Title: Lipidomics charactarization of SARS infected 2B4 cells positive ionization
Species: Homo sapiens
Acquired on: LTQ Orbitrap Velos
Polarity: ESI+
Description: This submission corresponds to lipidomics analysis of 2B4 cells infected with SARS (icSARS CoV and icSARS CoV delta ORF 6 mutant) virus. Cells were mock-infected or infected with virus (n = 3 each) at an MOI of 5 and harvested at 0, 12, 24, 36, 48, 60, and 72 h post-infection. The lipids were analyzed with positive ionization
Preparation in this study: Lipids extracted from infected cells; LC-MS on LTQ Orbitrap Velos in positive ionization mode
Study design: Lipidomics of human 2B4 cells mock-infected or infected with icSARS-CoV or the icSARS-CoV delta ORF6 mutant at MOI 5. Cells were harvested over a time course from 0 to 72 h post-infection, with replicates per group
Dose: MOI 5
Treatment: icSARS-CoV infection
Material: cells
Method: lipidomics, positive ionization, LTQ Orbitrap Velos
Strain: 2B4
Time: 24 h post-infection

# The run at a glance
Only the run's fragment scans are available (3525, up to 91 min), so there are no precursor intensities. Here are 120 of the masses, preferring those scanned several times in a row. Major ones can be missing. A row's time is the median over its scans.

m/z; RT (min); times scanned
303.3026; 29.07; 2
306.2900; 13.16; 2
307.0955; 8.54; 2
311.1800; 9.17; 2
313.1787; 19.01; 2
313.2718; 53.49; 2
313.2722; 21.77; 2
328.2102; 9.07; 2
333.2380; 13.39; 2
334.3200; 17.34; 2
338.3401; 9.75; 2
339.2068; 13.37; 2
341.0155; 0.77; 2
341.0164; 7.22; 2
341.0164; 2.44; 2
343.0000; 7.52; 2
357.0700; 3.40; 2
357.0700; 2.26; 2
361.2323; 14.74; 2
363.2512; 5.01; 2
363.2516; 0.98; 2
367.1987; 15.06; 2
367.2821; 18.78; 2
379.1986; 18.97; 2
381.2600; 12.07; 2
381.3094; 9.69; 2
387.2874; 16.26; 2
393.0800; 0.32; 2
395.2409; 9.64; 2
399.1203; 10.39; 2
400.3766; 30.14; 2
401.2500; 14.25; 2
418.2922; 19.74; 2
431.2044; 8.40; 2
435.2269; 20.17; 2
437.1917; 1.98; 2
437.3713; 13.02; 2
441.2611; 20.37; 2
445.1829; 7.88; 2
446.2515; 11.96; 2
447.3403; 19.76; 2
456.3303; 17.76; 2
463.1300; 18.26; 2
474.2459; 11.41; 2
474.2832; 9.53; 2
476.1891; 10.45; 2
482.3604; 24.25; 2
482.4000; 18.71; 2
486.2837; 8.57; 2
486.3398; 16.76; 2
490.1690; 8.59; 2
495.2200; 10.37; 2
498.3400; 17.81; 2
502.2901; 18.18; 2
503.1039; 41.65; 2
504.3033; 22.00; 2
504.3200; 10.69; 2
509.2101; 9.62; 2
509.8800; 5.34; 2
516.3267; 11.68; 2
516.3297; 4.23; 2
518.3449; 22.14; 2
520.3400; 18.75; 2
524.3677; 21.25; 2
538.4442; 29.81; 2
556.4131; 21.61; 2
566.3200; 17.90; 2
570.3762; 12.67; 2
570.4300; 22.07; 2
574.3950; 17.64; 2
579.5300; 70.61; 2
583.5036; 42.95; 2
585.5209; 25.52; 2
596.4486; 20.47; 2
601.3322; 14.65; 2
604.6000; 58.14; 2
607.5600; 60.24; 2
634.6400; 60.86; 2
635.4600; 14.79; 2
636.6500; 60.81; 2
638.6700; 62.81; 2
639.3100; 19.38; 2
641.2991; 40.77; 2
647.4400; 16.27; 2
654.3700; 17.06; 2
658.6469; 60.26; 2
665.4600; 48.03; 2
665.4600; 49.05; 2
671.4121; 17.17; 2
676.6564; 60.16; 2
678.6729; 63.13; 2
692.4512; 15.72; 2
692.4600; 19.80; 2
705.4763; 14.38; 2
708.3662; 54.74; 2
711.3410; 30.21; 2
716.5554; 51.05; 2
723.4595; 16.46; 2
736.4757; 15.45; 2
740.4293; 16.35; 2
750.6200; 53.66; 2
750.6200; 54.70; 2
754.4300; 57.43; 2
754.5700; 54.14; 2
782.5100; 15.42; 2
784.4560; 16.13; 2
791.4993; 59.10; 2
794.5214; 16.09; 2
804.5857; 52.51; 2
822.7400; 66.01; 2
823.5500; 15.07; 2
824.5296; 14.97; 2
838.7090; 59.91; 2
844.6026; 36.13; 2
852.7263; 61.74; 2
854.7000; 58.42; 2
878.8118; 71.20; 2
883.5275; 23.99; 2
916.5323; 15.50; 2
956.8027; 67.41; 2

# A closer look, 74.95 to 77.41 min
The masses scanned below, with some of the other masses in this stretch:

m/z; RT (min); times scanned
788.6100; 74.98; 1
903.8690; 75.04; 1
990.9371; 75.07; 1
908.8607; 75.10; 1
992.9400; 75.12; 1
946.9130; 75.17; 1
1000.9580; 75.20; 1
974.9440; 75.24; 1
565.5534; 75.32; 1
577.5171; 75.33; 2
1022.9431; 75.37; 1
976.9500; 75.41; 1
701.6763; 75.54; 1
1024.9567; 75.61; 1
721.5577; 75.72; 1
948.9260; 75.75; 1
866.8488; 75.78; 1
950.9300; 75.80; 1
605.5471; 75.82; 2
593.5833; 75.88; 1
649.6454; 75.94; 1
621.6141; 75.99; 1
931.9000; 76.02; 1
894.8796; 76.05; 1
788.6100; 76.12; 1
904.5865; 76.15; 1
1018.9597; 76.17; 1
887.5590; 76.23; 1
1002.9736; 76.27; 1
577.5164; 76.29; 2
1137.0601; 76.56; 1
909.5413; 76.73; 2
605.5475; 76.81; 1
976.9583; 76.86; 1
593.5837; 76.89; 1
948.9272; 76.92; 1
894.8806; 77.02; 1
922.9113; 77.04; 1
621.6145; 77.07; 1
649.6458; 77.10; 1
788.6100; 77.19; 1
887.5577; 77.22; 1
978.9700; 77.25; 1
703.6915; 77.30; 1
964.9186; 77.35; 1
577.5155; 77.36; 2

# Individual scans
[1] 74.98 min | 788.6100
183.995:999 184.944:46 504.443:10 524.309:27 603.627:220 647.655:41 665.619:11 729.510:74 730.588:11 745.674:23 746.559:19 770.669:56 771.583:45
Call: Ion formula probably C44H87NO8P+.

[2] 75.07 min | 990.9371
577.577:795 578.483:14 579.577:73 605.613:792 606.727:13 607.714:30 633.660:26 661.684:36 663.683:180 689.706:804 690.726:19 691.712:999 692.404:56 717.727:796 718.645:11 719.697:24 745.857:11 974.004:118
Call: Ion formula probably C63H124NO6+. This scan alone may not settle the call.

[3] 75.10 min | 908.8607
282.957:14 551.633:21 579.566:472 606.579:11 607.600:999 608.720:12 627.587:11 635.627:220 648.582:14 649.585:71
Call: Ion formula probably C57H114NO6+.
Assigned peaks:
607.600 C40H79O3+

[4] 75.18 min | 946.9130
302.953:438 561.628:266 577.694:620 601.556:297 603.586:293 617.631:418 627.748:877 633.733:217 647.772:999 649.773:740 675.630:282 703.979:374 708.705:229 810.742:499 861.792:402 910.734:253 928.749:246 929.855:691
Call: Ion formula probably C61H120NO5+. This scan alone may not settle the call.

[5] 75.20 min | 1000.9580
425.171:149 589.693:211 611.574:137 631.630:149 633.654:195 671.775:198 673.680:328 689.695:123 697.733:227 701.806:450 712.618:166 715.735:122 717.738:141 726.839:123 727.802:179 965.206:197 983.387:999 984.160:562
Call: Ion formula probably C65H126NO5+.

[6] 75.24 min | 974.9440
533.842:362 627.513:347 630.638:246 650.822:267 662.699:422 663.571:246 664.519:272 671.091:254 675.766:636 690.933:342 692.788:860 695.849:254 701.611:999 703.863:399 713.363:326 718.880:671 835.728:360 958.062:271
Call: Ion formula probably C63H124NO5+. This scan alone may not settle the call.

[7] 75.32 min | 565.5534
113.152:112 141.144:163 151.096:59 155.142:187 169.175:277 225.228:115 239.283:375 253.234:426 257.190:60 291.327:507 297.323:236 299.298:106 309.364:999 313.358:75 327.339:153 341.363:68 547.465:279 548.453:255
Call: Fragments with one fitting formula: 155.142 C10H19O+, 151.096 C6H15O4+.

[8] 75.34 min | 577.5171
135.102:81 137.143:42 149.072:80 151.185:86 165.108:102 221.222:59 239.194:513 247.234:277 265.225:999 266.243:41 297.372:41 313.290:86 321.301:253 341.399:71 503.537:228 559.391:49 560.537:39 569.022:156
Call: Ion formula probably C37H69O4+. This scan alone may not settle the call.

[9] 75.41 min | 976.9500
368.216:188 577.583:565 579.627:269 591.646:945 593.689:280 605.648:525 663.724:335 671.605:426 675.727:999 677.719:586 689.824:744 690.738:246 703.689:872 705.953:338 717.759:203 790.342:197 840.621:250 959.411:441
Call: Ion formula probably C63H124NO5+. What was isolated is the M+2 isotope of that ion.

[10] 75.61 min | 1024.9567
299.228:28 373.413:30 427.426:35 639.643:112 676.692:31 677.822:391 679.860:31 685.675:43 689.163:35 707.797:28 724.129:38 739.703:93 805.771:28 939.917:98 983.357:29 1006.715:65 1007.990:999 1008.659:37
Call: Ion formula probably C67H126NO5+. This scan alone may not settle the call. Much of the strong signal is not assigned to this ion.

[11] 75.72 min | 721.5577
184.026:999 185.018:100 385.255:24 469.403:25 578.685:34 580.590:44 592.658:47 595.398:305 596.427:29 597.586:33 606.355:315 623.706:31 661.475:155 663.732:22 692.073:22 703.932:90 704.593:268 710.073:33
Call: Ion formula probably C42H78N2O5P+. This scan alone may not settle the call.

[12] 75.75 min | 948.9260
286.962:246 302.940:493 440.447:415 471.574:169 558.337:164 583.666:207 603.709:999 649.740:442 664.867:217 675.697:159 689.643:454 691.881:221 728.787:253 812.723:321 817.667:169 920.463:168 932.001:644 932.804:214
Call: Ion formula probably C61H122NO5+. This scan alone may not settle the call.

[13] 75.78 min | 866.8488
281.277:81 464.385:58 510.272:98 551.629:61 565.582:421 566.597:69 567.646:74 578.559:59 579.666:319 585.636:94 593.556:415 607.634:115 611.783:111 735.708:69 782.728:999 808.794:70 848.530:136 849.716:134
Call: Ion formula probably C55H112NO5+. This scan alone may not settle the call.

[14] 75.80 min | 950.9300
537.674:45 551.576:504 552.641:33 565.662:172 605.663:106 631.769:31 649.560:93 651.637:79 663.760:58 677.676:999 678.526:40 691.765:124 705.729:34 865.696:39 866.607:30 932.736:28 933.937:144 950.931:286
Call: Ion formula probably C61H122NO5+. What was isolated is the M+2 isotope of that ion. (p = 0.50)

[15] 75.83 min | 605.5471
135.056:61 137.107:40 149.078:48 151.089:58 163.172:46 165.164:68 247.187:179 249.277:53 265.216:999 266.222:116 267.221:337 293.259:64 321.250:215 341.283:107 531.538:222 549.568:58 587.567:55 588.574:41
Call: Ion formula probably C39H73O4+.

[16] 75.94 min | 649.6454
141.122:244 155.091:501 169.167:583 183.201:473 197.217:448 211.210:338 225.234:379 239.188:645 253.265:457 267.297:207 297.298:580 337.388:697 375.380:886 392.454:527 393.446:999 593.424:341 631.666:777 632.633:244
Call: Ion formula probably C43H85O3+. This scan alone may not settle the call. Much of the strong signal is not assigned to this ion.

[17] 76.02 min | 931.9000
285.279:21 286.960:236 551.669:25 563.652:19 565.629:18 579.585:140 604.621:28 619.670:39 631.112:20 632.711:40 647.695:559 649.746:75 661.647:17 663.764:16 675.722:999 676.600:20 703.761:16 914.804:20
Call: Ion formula probably C61H119O5+. This scan alone may not settle the call.

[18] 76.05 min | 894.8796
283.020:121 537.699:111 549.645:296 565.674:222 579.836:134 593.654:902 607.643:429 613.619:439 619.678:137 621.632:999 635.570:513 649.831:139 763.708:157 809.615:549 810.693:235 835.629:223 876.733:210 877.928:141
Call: Ion formula probably C57H116NO5+. This scan alone may not settle the call.

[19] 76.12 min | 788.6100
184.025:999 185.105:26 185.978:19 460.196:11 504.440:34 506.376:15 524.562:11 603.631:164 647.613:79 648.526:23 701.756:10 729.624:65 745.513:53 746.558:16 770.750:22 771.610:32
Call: Ion formula probably C44H87NO8P+. This scan alone may not settle the call.

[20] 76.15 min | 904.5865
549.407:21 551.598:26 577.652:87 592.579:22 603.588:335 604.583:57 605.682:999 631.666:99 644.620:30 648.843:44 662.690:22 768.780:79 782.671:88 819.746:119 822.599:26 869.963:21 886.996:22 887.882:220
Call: Ion formula probably C47H87NO13P+.

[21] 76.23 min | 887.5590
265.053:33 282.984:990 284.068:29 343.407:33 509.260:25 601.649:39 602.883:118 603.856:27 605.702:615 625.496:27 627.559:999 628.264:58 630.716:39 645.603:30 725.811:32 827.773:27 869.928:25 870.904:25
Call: Ion formula probably C52H80NaO10+. This scan alone may not settle the call.

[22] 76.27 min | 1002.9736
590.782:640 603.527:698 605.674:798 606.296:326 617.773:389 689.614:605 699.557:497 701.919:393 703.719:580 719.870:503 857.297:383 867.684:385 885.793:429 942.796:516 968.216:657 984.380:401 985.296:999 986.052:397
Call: Ion formula probably C65H128NO5+. Much of the strong signal is not assigned to this ion.

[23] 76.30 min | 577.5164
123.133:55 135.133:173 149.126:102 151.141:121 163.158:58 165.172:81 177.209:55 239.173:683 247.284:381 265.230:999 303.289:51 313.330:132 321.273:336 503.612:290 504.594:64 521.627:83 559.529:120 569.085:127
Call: Ion formula probably C37H69O4+. This scan alone may not settle the call. Much of the strong signal is not assigned to this ion.

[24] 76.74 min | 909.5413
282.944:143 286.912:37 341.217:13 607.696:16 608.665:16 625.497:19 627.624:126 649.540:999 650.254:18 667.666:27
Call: Likely the lipid PI 38:4 (C47H83O13P, [M+Na]+). This ion alone may not settle the call. (p = 0.79)

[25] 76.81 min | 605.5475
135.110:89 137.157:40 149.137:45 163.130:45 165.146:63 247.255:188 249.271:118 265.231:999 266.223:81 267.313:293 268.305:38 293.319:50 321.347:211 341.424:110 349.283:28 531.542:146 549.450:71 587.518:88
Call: Ion formula probably C39H73O4+.

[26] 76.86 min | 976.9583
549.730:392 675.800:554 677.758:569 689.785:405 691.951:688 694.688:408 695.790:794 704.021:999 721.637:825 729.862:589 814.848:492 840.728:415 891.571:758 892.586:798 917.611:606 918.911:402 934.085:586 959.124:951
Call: Ion formula probably C63H126NO5+. This scan alone may not settle the call. Much of the strong signal is not assigned to this ion.

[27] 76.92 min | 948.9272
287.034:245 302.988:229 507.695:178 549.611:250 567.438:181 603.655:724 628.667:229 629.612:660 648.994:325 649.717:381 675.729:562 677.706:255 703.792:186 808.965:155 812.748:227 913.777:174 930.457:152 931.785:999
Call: Ion formula probably C61H122NO5+.

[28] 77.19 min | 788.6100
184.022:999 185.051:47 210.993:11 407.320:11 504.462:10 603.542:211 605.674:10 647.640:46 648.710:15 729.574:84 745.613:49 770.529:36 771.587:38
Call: Ion formula probably C44H87NO8P+. This scan alone may not settle the call.

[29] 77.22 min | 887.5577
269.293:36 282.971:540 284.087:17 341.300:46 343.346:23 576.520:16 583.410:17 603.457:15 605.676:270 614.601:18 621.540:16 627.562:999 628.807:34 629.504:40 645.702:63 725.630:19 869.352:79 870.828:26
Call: Likely formula C45H85O13P ([M+Na]+, ion C45H85NaO13P+). (p = 0.93) Likely class: Glycerophospholipids. This scan alone may not settle the call.

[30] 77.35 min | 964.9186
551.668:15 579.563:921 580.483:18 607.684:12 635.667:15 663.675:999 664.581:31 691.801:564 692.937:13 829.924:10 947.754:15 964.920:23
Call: Ion formula probably C61H122NO6+. This scan alone may not settle the call.

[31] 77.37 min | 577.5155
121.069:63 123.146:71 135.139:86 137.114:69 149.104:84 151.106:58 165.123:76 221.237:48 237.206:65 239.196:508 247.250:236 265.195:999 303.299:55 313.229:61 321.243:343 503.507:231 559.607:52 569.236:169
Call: Composition C37H69O4+; not identified further. This scan alone may not settle the call.

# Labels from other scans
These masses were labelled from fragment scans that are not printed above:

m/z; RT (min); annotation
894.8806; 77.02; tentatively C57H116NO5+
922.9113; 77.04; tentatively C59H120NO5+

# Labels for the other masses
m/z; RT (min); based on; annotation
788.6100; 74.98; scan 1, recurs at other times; tentatively C44H87NO8P+ (perhaps background, or a peak's tail)
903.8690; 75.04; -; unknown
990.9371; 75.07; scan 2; tentatively C63H124NO6+
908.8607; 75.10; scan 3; tentatively C57H114NO6+
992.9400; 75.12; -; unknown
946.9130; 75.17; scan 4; tentatively C61H120NO5+
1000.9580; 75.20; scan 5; tentatively C65H126NO5+
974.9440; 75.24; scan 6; tentatively C63H124NO5+
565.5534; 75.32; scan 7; unknown
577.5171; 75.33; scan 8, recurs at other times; tentatively C37H69O4+ (perhaps background, or a peak's tail)
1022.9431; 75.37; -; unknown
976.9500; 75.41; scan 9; perhaps an isotope peak of C63H124NO5+
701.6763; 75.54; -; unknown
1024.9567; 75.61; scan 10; tentatively C67H126NO5+ (the spectrum may be mixed)
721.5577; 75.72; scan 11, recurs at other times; tentatively C42H78N2O5P+ (perhaps background, or a peak's tail)
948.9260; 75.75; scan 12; tentatively C61H122NO5+
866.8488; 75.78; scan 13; tentatively C55H112NO5+
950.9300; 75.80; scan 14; perhaps an isotope peak of C61H122NO5+
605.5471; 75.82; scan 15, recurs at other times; tentatively C39H73O4+ (perhaps background, or a peak's tail)
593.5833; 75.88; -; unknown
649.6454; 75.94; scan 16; tentatively C43H85O3+ (the spectrum may be mixed)
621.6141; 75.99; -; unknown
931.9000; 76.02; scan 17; tentatively C61H119O5+
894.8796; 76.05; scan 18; tentatively C57H116NO5+
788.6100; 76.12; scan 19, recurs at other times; tentatively C44H87NO8P+ (perhaps background, or a peak's tail)
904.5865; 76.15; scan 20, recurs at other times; tentatively C47H87NO13P+ (perhaps background, or a peak's tail)
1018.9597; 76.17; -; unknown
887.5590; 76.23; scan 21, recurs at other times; tentatively C52H80NaO10+ (perhaps background, or a peak's tail)
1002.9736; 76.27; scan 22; tentatively C65H128NO5+ (the spectrum may be mixed)
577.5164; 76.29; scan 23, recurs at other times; tentatively C37H69O4+ (the spectrum may be mixed) (perhaps background, or a peak's tail)
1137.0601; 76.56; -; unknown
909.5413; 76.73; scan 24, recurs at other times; likely PI 38:4, C47H83O13P [M+Na]+ (perhaps background, or a peak's tail)
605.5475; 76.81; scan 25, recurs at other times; tentatively C39H73O4+ (perhaps background, or a peak's tail)
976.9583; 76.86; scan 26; tentatively C63H126NO5+ (the spectrum may be mixed)
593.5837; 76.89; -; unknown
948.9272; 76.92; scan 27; tentatively C61H122NO5+
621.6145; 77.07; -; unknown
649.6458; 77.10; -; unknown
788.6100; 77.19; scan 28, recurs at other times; tentatively C44H87NO8P+ (perhaps background, or a peak's tail)
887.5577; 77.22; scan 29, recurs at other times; probably C45H85O13P [M+Na]+ (perhaps background, or a peak's tail)
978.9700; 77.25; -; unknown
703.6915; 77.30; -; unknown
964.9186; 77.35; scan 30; tentatively C61H122NO6+
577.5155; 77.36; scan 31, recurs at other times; probably C37H69O4+ (perhaps background, or a peak's tail)